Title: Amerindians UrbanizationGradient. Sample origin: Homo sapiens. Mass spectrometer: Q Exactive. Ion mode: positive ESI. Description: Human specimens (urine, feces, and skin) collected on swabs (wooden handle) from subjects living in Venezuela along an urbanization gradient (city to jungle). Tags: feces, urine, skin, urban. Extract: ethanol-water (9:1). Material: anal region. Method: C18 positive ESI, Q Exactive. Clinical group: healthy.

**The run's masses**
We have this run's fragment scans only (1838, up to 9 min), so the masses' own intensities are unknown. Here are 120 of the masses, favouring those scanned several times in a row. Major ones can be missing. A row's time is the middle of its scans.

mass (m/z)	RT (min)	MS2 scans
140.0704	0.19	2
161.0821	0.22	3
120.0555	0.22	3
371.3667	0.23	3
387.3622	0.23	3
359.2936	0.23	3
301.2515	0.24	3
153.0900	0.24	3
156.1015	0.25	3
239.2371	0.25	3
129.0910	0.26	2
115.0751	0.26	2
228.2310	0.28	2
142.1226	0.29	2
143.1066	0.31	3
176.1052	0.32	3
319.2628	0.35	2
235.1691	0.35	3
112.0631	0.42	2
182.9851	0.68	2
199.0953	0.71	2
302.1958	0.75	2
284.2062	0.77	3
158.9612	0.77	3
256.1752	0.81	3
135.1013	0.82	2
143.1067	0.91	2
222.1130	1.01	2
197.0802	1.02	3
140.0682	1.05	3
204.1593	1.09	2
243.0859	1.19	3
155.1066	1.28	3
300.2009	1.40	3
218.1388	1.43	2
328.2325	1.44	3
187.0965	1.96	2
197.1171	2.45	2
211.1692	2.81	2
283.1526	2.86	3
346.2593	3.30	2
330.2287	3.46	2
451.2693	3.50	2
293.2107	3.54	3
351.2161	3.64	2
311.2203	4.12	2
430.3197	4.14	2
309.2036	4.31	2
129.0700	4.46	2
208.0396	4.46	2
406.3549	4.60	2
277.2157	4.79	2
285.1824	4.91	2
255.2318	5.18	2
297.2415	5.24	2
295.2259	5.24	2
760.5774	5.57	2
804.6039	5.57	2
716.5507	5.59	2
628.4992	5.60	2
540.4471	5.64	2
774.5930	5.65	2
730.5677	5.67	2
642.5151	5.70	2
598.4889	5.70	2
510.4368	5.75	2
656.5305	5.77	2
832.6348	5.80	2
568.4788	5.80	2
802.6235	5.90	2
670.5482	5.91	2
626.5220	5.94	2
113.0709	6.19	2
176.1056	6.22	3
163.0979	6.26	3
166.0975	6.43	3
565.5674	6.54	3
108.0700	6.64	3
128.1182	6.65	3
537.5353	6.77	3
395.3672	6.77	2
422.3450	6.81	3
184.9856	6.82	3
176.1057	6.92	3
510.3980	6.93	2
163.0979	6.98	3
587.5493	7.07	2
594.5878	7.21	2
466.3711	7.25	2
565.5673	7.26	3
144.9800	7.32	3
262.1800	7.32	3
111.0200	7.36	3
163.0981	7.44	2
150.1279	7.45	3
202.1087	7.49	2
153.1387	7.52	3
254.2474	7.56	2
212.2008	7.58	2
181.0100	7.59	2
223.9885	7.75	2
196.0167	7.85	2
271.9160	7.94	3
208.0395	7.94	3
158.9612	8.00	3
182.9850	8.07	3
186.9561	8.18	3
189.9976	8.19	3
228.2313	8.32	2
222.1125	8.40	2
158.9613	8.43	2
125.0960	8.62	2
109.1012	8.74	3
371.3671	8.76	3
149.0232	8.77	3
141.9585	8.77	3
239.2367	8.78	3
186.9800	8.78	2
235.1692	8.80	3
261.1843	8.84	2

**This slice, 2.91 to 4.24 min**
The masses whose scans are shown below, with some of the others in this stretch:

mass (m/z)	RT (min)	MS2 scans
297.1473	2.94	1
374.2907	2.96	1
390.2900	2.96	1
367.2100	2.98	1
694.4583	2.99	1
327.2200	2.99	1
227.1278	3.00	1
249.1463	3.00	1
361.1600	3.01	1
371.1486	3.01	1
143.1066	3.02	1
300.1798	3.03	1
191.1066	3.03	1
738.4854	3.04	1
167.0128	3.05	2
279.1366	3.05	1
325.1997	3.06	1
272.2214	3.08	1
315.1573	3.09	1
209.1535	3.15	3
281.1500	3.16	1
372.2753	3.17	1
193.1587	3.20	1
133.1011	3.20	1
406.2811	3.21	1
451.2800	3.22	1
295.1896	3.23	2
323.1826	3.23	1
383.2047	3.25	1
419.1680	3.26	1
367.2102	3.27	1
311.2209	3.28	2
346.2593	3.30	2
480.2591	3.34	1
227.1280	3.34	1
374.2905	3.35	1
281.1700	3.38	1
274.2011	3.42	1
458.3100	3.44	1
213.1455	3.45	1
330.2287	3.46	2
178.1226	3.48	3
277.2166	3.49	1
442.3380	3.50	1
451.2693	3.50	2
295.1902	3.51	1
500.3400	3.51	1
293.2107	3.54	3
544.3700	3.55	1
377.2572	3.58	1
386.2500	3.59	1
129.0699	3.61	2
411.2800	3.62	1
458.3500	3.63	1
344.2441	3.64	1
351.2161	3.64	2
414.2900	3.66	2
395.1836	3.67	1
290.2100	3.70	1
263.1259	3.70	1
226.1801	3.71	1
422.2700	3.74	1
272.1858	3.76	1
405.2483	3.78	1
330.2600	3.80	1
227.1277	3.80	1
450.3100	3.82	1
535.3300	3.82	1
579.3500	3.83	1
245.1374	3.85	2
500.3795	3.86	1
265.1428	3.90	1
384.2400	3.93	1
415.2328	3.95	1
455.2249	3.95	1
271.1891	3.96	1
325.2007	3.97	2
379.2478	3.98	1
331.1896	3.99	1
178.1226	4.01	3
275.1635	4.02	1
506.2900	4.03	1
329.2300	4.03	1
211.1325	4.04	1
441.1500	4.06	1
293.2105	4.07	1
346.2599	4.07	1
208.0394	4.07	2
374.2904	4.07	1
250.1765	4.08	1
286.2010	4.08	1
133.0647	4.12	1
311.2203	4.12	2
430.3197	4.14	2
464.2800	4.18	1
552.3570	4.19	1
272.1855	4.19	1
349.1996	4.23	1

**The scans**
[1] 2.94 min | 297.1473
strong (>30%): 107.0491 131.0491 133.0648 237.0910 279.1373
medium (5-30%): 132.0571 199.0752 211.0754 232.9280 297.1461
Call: Tentative composition C19H21O3+. A better scan would help confirm this.
Peak formulas, by exact mass: 107.0491 = C7H7O+ (loss of C12H14O2); 131.0491 = C9H7O+ (loss of C10H14O2); 132.0571 = C9H8O+•; 133.0648 = C9H9O+ (loss of C10H12O2); 199.0752 = C13H11O2+ (loss of C6H10O); 211.0754 = C14H11O2+ (loss of C5H10O); 237.0910 = C16H13O2+ (loss of C3H8O); 279.1373 = C19H19O2+ (loss of H2O); 297.1461 = C19H21O3+ (precursor)

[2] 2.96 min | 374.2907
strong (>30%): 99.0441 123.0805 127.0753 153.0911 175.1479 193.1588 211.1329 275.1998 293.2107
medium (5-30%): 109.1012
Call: Ranked ion formulas (unconfirmed): C20H40NO5+ 0.56. Assuming C20H40NO5+: assigned ions: 293.2107 C18H29O3+, 275.1998 C18H27O2+, 193.1588 C13H21O+, 175.1479 C13H19+, 153.0911 C9H13O2+, 127.0753 C7H11O2+, 123.0805 C8H11O+, 109.1012 C8H13+, 99.0441 C5H7O2+.

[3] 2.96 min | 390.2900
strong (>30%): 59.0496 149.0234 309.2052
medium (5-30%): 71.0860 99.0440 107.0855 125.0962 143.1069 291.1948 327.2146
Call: Small ions: 143.1069 C8H15O2+, 125.0962 C8H13O+, 107.0855 C8H11+, 71.0860 C5H11+, 59.0496 C3H7O+.

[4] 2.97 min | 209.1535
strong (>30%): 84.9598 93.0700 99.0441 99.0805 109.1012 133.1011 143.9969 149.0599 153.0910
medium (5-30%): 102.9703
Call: Likely formula C13H20O2 ([M+H]+, ion C13H21O2+).
Peak formulas, by exact mass: 93.0700 = C7H9+ (loss of C6H12O2); 99.0441 = C5H7O2+ (loss of C8H14); 99.0805 = C6H11O+ (loss of C7H10O); 109.1012 = C8H13+ (loss of C5H8O2); 133.1011 = C10H13+ (loss of C3H8O2); 153.0910 = C9H13O2+ (loss of C4H8)
Possible structures for C13H20O2 [M+H]+ (probability): CC(=O)C=CC12OC1(C)CCCC2(C)C (0.10); CC(=O)C=CC1C(C)=CC(O)CC1(C)C (0.06); none of these (0.84)

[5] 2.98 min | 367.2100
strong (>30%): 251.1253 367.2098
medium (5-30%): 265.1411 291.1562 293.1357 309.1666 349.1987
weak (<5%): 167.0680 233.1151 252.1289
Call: Likely formula C18H32O6 ([M+Na]+, ion C18H32NaO6+).
Peak formulas, by exact mass: 167.0680 = C7H12NaO3+; 233.1151 = C12H18NaO3+ (loss of C6H14O3); 251.1253 = C12H20NaO4+ (loss of C6H12O2); 265.1411 = C13H22NaO4+ (loss of C5H10O2); 291.1562 = C15H24NaO4+ (loss of C3H8O2); 293.1357 = C14H22NaO5+ (loss of C4H10O); 309.1666 = C15H26NaO5+ (loss of C3H6O); 349.1987 = C18H30NaO5+ (loss of H2O); 367.2098 = C18H32NaO6+ (precursor)

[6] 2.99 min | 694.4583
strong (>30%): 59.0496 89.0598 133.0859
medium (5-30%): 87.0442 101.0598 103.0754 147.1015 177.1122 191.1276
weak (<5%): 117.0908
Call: Likely formula C31H64O15 ([M+NH4]+, ion C31H68NO15+).
Peak formulas, by exact mass: 59.0496 = C3H7O+; 87.0442 = C4H7O2+; 89.0598 = C4H9O2+; 101.0598 = C5H9O2+; 103.0754 = C5H11O2+; 133.0859 = C6H13O3+; 147.1015 = C7H15O3+; 177.1122 = C8H17O4+; 191.1276 = C9H19O4+

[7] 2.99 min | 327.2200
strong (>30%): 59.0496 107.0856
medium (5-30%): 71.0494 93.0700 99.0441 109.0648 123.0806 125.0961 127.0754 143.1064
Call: Small ions: 123.0806 C8H11O+, 107.0856 C8H11+, 99.0441 C5H7O2+, 93.0700 C7H9+, 71.0494 C4H7O+, 59.0496 C3H7O+.

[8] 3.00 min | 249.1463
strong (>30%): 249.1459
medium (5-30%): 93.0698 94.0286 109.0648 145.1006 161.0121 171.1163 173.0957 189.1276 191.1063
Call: Likely formula C13H22O3 ([M+Na]+, ion C13H22NaO3+). Another ion of the same compound would help confirm this.
Peak formulas, by exact mass: 93.0698 = C7H9+ (loss of C6H13NaO3); 109.0648 = C7H9O+ (loss of C6H13NaO2); 145.1006 = C11H13+; 171.1163 = C13H15+; 189.1276 = C13H17O+; 249.1459 = C13H22NaO3+ (precursor)

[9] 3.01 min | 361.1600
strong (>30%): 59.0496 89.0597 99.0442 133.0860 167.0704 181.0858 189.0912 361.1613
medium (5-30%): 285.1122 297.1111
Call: Possibly a dimer of the ion at 181.0858. Small ions: 133.0860 C6H13O3+, 99.0442 C5H7O2+, 89.0597 C4H9O2+, 59.0496 C3H7O+. Often a marker: 133.0860 (polyethylene glycol unit), 89.0597 (polyethylene glycol unit); isomers are possible. Ranked ion formulas (unconfirmed): C15H25N2O8+ 0.40.

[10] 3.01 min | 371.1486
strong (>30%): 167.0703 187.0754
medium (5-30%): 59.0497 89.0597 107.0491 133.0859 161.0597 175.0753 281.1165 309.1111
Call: Likely formula C21H22O6 ([M+H]+, ion C21H23O6+).
Peak formulas, by exact mass: 59.0497 = C3H7O+; 107.0491 = C7H7O+; 161.0597 = C10H9O2+; 167.0703 = C9H11O3+; 175.0753 = C11H11O2+ (loss of C10H12O4); 187.0754 = C12H11O2+ (loss of C9H12O4); 281.1165 = C18H17O3+ (loss of C3H6O3); 309.1111 = C19H17O4+ (loss of C2H6O2)

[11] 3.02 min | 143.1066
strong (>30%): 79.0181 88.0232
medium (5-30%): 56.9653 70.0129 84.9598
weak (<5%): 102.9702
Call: Ion formula C8H15O2+; adduct and structure open. Another ion of the same compound would help confirm this. Much of the strong signal is not assigned to this ion.

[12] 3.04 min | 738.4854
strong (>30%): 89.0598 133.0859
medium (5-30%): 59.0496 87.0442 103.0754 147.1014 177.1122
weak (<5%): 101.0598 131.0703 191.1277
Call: Likely formula C33H68O16 ([M+NH4]+, ion C33H72NO16+).
Peak formulas, by exact mass: 59.0496 = C3H7O+; 87.0442 = C4H7O2+; 89.0598 = C4H9O2+; 101.0598 = C5H9O2+; 103.0754 = C5H11O2+; 133.0859 = C6H13O3+; 147.1014 = C7H15O3+; 177.1122 = C8H17O4+
Possible structures for C33H68O16 [M+NH4]+ (probability): CCCOCCOCCOCCOCCOCCOCCOCCOCCOCCOCCOCCOCCOCCOCCOCCO (0.20); none of these (0.80)

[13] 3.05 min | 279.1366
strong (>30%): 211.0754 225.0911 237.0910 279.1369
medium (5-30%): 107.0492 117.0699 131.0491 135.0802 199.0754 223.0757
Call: Tentatively Oc1ccc2cc1Oc1ccc(cc1)CCC=CC=CC2 or a related isomer (C19H18O2, [M+H]+).
Peak formulas, by exact mass: 107.0492 = C7H7O+ (loss of C12H12O); 117.0699 = C9H9+ (loss of C10H10O2); 131.0491 = C9H7O+ (loss of C10H12O); 135.0802 = C9H11O+ (loss of C10H8O); 199.0754 = C13H11O2+ (loss of C6H8); 211.0754 = C14H11O2+ (loss of C5H8); 223.0757 = C15H11O2+ (loss of C4H8); 225.0911 = C15H13O2+ (loss of C4H6); 237.0910 = C16H13O2+ (loss of C3H6); 279.1369 = C19H19O2+ (precursor)
Possible structures for C19H18O2 [M+H]+ (probability): Oc1ccc2cc1Oc1ccc(cc1)CCC=CC=CC2 (0.41); Oc1ccc2cc1-c1cc(ccc1O)CCC=CC=CC2 (0.03); none of these (0.56)

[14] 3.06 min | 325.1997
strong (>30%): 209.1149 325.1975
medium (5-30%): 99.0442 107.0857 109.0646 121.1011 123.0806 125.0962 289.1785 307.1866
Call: Neutral losses: 2 H2O to 289.1785. Small ions: 125.0962 C8H13O+, 123.0806 C8H11O+, 121.1011 C9H13+, 107.0857 C8H11+, 99.0442 C5H7O2+.

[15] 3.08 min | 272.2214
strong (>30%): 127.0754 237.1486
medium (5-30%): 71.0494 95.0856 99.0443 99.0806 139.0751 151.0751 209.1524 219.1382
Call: Likely formula C15H26O3 ([M+NH4]+, ion C15H30NO3+).

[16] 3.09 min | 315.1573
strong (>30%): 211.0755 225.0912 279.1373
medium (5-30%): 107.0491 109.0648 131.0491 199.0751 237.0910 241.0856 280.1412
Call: Likely formula C19H22O4 ([M+H]+, ion C19H23O4+).
Peak formulas, by exact mass: 107.0491 = C7H7O+; 109.0648 = C7H9O+; 131.0491 = C9H7O+ (loss of C10H16O3); 199.0751 = C13H11O2+ (loss of C6H12O2); 211.0755 = C14H11O2+ (loss of C5H12O2); 225.0912 = C15H13O2+ (loss of C4H10O2); 237.0910 = C16H13O2+; 241.0856 = C15H13O3+ (loss of C4H10O); 279.1373 = C19H19O2+ (loss of 2 H2O)
Possible structures for C19H22O4 [M+H]+ (probability): Oc1ccc2cc1Oc1ccc(cc1)CCC(O)CC(O)CC2 (0.16); Oc1ccc2cc1Oc1ccc(cc1)CCCCC(O)C(O)C2 (in silico) (0.05); none of these (0.79)

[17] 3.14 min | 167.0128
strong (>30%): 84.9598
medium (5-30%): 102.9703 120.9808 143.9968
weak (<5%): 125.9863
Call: Likely inorganic or metal-containing ion.

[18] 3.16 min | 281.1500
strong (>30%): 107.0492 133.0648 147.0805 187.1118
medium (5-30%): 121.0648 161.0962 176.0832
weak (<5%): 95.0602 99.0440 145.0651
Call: Small ions: 107.0492 C7H7O+. Ranked ion formulas (unconfirmed): C14H21N2O4+ 0.39.

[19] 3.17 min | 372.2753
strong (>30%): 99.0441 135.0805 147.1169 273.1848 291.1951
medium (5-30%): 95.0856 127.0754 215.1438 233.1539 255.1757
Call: Likely formula C20H34O5 ([M+NH4]+, ion C20H38NO5+). A better scan would help confirm this.
Peak formulas, by exact mass: 95.0856 = C7H11+; 99.0441 = C5H7O2+; 127.0754 = C7H11O2+; 135.0805 = C9H11O+; 147.1169 = C11H15+; 255.1757 = C18H23O+; 273.1848 = C18H25O2+; 291.1951 = C18H27O3+

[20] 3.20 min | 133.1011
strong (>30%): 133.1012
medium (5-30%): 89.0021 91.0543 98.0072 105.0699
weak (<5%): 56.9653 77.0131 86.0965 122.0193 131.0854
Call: Neutral losses: C2H4 to 105.0699, C3H6 to 91.0543. Small ions: 131.0854 C10H11+, 105.0699 C8H9+, 91.0543 C7H7+. Often a marker: 91.0543 (benzyl or tropylium); isomers are possible.

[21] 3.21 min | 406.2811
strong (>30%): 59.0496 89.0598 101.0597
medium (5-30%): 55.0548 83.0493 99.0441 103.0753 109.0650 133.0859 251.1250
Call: Likely formula C20H36O7 ([M+NH4]+, ion C20H40NO7+).
Peak formulas, by exact mass: 55.0548 = C4H7+; 59.0496 = C3H7O+; 83.0493 = C5H7O+; 89.0598 = C4H9O2+; 99.0441 = C5H7O2+; 101.0597 = C5H9O2+; 103.0753 = C5H11O2+; 109.0650 = C7H9O+; 133.0859 = C6H13O3+

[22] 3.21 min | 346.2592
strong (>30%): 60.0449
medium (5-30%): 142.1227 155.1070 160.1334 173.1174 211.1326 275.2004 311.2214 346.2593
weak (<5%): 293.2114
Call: Tentative composition C18H36NO5+.
Peak formulas, by exact mass: 60.0449 = C2H6NO+; 142.1227 = C8H16NO+; 155.1070 = C9H15O2+ (loss of C9H21NO3); 160.1334 = C8H18NO2+ (loss of C10H18O3); 173.1174 = C9H17O3+ (loss of C9H19NO2); 275.2004 = C18H27O2+; 293.2114 = C18H29O3+ (loss of 2 H2O + NH3); 311.2214 = C18H31O4+ (loss of H2O + NH3); 346.2593 = C18H36NO5+ (precursor)

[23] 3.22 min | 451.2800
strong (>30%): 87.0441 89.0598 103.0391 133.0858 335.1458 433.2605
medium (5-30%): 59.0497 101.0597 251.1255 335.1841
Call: Small ions: 103.0391 C4H7O3+, 89.0598 C4H9O2+, 87.0441 C4H7O2+, 59.0497 C3H7O+. Often a marker: 89.0598 (polyethylene glycol unit); isomers are possible.

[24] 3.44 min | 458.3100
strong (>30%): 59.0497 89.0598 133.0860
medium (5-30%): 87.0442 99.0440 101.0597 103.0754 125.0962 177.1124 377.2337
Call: Ranked ion formulas (unconfirmed): C24H44NO7+ 0.62. Assuming C24H44NO7+: assigned ions: 377.2337 C22H33O5+, 125.0962 C8H13O+, 103.0754 C5H11O2+, 101.0597 C5H9O2+, 99.0440 C5H7O2+, 87.0442 C4H7O2+, 59.0497 C3H7O+.

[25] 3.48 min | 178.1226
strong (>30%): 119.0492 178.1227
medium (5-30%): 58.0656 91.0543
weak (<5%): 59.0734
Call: Ion formula C11H16NO+; adduct and structure open.
Peak formulas, by exact mass: 58.0656 = C3H8N+ (loss of C8H8O); 91.0543 = C7H7+ (loss of C4H9NO); 119.0492 = C8H7O+ (loss of C3H9N); 178.1227 = C11H16NO+ (precursor)
Possible structures for C11H16NO [M]+ (probability): (3-formylphenyl)methyl-trimethylazanium, C[N+](C)(C)Cc1cccc(C=O)c1 (0.31); (2-formylphenyl)methyl-trimethylazanium, C[N+](C)(C)Cc1ccccc1C=O (0.27); trimethyl(phenacyl)azanium, C[N+](C)(C)CC(=O)c1ccccc1 (0.16); (4-formylphenyl)methyl-trimethylazanium, C[N+](C)(C)Cc1ccc(C=O)cc1 (0.04); none of these (0.22)

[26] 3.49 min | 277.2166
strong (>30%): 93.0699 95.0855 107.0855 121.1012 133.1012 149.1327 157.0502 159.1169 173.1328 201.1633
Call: Ion formula C18H29O2+; adduct and structure open.
Peak formulas, by exact mass: 93.0699 = C7H9+ (loss of C11H20O2); 95.0855 = C7H11+ (loss of C11H18O2); 107.0855 = C8H11+ (loss of C10H18O2); 121.1012 = C9H13+ (loss of C9H16O2); 133.1012 = C10H13+ (loss of C8H16O2); 149.1327 = C11H17+ (loss of C7H12O2); 159.1169 = C12H15+ (loss of C6H14O2); 173.1328 = C13H17+ (loss of C5H12O2); 201.1633 = C15H21+ (loss of C3H8O2)

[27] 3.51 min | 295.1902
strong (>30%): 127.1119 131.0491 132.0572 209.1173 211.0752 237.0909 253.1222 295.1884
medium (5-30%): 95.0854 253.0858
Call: Ion formula C17H27O4+; adduct and structure open.
Peak formulas, by exact mass: 95.0854 = C7H11+; 127.1119 = C8H15O+ (loss of C9H12O3); 131.0491 = C9H7O+; 132.0572 = C9H8O+•; 209.1173 = C12H17O3+ (loss of C5H10O); 295.1884 = C17H27O4+ (precursor)

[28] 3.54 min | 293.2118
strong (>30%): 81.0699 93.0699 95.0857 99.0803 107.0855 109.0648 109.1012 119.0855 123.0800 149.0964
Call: Ion formula C18H29O3+; adduct and structure open.
Peak formulas, by exact mass: 81.0699 = C6H9+; 93.0699 = C7H9+; 95.0857 = C7H11+ (loss of C11H18O3); 99.0803 = C6H11O+ (loss of C12H18O2); 107.0855 = C8H11+ (loss of C10H18O3); 109.0648 = C7H9O+ (loss of C11H20O2); 109.1012 = C8H13+ (loss of C10H16O3); 119.0855 = C9H11+ (loss of C9H18O3); 123.0800 = C8H11O+ (loss of C10H18O2); 149.0964 = C10H13O+ (loss of C8H16O2)

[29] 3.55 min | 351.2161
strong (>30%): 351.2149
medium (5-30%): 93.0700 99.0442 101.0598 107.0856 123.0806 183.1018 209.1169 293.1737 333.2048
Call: Ion formula C20H31O5+; adduct and structure open.
Peak formulas, by exact mass: 93.0700 = C7H9+; 99.0442 = C5H7O2+; 101.0598 = C5H9O2+; 107.0856 = C8H11+; 123.0806 = C8H11O+; 183.1018 = C10H15O3+ (loss of C10H16O2); 209.1169 = C12H17O3+ (loss of C8H14O2); 293.1737 = C17H25O4+ (loss of C3H6O); 333.2048 = C20H29O4+ (loss of H2O); 351.2149 = C20H31O5+ (precursor)

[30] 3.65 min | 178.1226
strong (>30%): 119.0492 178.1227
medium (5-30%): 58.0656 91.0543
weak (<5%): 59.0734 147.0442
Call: Ion formula C11H16NO+; adduct and structure open.
Peak formulas, by exact mass: 58.0656 = C3H8N+ (loss of C8H8O); 91.0543 = C7H7+ (loss of C4H9NO); 119.0492 = C8H7O+ (loss of C3H9N); 178.1227 = C11H16NO+ (precursor)
Possible structures for C11H16NO [M]+ (probability): (3-formylphenyl)methyl-trimethylazanium, C[N+](C)(C)Cc1cccc(C=O)c1 (0.31); (2-formylphenyl)methyl-trimethylazanium, C[N+](C)(C)Cc1ccccc1C=O (0.27); trimethyl(phenacyl)azanium, C[N+](C)(C)CC(=O)c1ccccc1 (0.16); (4-formylphenyl)methyl-trimethylazanium, C[N+](C)(C)Cc1ccc(C=O)cc1 (0.04); none of these (0.22)

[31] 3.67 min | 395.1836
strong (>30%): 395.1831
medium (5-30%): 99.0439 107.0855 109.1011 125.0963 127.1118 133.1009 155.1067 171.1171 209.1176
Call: Likely meprednisone, CC1CC2C3CC=C4CC(=O)C=CC4(C)C3C(=O)CC2(C)C1(O)C(=O)CO or a close isomer (C22H28O5, [M+Na]+). Another ion of the same compound would help confirm this.
Peak formulas, by exact mass: 99.0439 = C5H7O2+; 107.0855 = C8H11+; 109.1011 = C8H13+; 125.0963 = C8H13O+; 127.1118 = C8H15O+; 133.1009 = C10H13+; 155.1067 = C9H15O2+; 171.1171 = C13H15+; 209.1176 = C12H17O3+ (loss of C10H11NaO2); 395.1831 = C22H28NaO5+ (precursor)

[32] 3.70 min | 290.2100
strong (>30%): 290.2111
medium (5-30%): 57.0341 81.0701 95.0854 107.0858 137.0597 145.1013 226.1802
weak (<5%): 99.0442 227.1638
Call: Tentative composition C18H28NO2+. A better scan would help confirm this.
Peak formulas, by exact mass: 57.0341 = C3H5O+; 81.0701 = C6H9+; 95.0854 = C7H11+ (loss of C11H17NO2); 99.0442 = C5H7O2+ (loss of C13H21N); 107.0858 = C8H11+ (loss of C10H17NO2); 137.0597 = C8H9O2+ (loss of C10H19N); 145.1013 = C11H13+ (loss of C7H15NO2); 226.1802 = C13H24NO2+ (loss of C5H4); 290.2111 = C18H28NO2+ (precursor)

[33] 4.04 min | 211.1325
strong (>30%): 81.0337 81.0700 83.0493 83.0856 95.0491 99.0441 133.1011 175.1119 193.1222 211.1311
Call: Ion formula C12H19O3+; adduct and structure open.
Peak formulas, by exact mass: 81.0337 = C5H5O+ (loss of C7H14O2); 81.0700 = C6H9+ (loss of C6H10O3); 83.0493 = C5H7O+ (loss of C7H12O2); 83.0856 = C6H11+ (loss of C6H8O3); 95.0491 = C6H7O+ (loss of C6H12O2); 99.0441 = C5H7O2+ (loss of C7H12O); 133.1011 = C10H13+ (loss of C2H6O3); 175.1119 = C12H15O+ (loss of 2 H2O); 193.1222 = C12H17O2+ (loss of H2O); 211.1311 = C12H19O3+ (precursor)

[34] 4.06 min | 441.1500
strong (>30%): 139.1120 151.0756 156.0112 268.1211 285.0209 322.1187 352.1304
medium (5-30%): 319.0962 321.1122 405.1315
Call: Small ions: 139.1120 C9H15O+.

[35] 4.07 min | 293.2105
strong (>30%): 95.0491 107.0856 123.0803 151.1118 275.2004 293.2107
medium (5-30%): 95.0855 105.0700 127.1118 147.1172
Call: Ion formula C18H29O3+; adduct and structure open.
Peak formulas, by exact mass: 95.0491 = C6H7O+ (loss of C12H22O2); 95.0855 = C7H11+ (loss of C11H18O3); 105.0700 = C8H9+ (loss of C10H20O3); 107.0856 = C8H11+ (loss of C10H18O3); 123.0803 = C8H11O+ (loss of C10H18O2); 127.1118 = C8H15O+ (loss of C10H14O2); 147.1172 = C11H15+ (loss of C7H14O3); 151.1118 = C10H15O+ (loss of C8H14O2); 275.2004 = C18H27O2+ (loss of H2O); 293.2107 = C18H29O3+ (precursor)

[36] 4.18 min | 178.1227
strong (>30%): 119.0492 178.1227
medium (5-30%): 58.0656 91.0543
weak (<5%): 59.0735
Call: Ion formula C11H16NO+; adduct and structure open.
Peak formulas, by exact mass: 58.0656 = C3H8N+ (loss of C8H8O); 91.0543 = C7H7+ (loss of C4H9NO); 119.0492 = C8H7O+ (loss of C3H9N); 178.1227 = C11H16NO+ (precursor)
Possible structures for C11H16NO [M]+ (probability): (3-formylphenyl)methyl-trimethylazanium, C[N+](C)(C)Cc1cccc(C=O)c1 (0.31); (2-formylphenyl)methyl-trimethylazanium, C[N+](C)(C)Cc1ccccc1C=O (0.27); trimethyl(phenacyl)azanium, C[N+](C)(C)CC(=O)c1ccccc1 (0.16); (4-formylphenyl)methyl-trimethylazanium, C[N+](C)(C)Cc1ccc(C=O)cc1 (0.04); none of these (0.22)

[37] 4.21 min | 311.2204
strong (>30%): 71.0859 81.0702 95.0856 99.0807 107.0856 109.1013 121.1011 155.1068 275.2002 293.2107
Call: Ion formula C18H31O4+; adduct and structure open.
Peak formulas, by exact mass: 71.0859 = C5H11+; 81.0702 = C6H9+; 95.0856 = C7H11+; 99.0807 = C6H11O+; 107.0856 = C8H11+; 109.1013 = C8H13+; 121.1011 = C9H13+ (loss of C9H18O4); 155.1068 = C9H15O2+ (loss of C9H16O2); 275.2002 = C18H27O2+ (loss of 2 H2O); 293.2107 = C18H29O3+ (loss of H2O)

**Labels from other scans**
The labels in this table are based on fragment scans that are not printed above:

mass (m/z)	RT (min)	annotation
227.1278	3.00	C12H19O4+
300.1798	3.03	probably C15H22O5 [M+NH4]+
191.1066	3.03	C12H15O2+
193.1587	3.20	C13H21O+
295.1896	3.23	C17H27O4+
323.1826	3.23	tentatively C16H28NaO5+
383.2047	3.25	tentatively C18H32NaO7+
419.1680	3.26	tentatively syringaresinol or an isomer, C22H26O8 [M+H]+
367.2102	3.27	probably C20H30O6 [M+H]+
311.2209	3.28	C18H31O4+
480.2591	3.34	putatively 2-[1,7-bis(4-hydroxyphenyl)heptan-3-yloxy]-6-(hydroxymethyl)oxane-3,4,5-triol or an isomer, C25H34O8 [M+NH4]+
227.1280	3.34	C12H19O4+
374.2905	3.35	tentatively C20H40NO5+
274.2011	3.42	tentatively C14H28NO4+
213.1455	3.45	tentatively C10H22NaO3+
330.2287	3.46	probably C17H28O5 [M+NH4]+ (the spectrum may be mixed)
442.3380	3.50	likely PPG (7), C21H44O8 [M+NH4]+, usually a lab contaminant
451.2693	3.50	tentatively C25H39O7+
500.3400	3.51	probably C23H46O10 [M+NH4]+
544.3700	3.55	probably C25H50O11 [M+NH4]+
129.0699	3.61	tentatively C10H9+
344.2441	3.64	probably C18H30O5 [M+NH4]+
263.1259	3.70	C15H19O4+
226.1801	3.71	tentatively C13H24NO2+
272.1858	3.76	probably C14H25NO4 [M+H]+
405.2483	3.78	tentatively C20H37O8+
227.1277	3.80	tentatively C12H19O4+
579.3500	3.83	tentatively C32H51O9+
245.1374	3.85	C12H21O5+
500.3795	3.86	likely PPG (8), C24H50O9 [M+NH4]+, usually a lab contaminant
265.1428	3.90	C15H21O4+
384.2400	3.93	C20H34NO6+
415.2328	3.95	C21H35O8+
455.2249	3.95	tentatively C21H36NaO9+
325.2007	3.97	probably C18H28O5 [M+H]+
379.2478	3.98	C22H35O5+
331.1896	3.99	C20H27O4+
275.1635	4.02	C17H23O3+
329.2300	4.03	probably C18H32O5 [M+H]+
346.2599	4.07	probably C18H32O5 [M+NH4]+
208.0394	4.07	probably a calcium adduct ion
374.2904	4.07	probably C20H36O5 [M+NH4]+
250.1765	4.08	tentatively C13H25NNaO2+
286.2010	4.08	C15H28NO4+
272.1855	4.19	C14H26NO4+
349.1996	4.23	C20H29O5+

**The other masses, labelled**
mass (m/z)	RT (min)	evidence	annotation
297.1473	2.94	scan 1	tentatively C19H21O3+
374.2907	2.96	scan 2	unknown
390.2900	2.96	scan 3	unknown
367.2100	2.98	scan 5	probably C18H32O6 [M+Na]+
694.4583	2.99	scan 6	probably C31H64O15 [M+NH4]+, in a PEG-type series, so probably a contaminant
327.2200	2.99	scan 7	unknown
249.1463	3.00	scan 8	probably C13H22O3 [M+Na]+
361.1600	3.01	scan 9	unknown
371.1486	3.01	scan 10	probably C21H22O6 [M+H]+
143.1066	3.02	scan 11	probably C8H15O2+ (the spectrum may be mixed)
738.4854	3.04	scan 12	probably C33H68O16 [M+NH4]+, in a PEG-type series, so probably a contaminant
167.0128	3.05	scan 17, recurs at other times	probably an inorganic or metal-containing ion (perhaps background, or a peak's tail)
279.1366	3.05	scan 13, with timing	tentatively Oc1ccc2cc1Oc1ccc(cc1)CCC=CC=CC2 or an isomer, C19H18O2 [M+H]+, though it may just be [M+H-2H2O]+ of the molecule that gives 315.1573 (C19H22O4)
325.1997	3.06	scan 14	unknown
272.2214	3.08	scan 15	probably C15H26O3 [M+NH4]+
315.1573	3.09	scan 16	probably C19H22O4 [M+H]+
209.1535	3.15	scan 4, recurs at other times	probably C13H20O2 [M+H]+ (perhaps background, or a peak's tail)
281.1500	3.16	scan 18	unknown
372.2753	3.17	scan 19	probably C20H34O5 [M+NH4]+
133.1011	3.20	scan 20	unknown
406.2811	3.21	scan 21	probably C20H36O7 [M+NH4]+
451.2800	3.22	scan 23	unknown
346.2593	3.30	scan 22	tentatively C18H36NO5+
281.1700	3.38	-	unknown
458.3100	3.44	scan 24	unknown
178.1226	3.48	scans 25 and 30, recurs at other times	C11H16NO+ (perhaps background, or a peak's tail)
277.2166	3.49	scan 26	C18H29O2+
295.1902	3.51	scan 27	C17H27O4+
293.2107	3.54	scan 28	C18H29O3+
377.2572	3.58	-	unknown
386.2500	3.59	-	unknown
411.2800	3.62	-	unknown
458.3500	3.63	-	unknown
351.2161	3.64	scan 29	C20H31O5+
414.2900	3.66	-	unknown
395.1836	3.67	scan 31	likely meprednisone or an isomer, C22H28O5 [M+Na]+
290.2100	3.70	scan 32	tentatively C18H28NO2+
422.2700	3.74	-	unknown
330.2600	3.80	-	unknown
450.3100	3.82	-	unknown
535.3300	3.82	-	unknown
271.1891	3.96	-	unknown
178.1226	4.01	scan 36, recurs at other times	C11H16NO+ (perhaps background, or a peak's tail)
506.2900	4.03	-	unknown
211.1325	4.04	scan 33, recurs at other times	C12H19O3+ (perhaps background, or a peak's tail)
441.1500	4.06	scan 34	unknown
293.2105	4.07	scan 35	C18H29O3+
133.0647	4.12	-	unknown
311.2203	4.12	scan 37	C18H31O4+
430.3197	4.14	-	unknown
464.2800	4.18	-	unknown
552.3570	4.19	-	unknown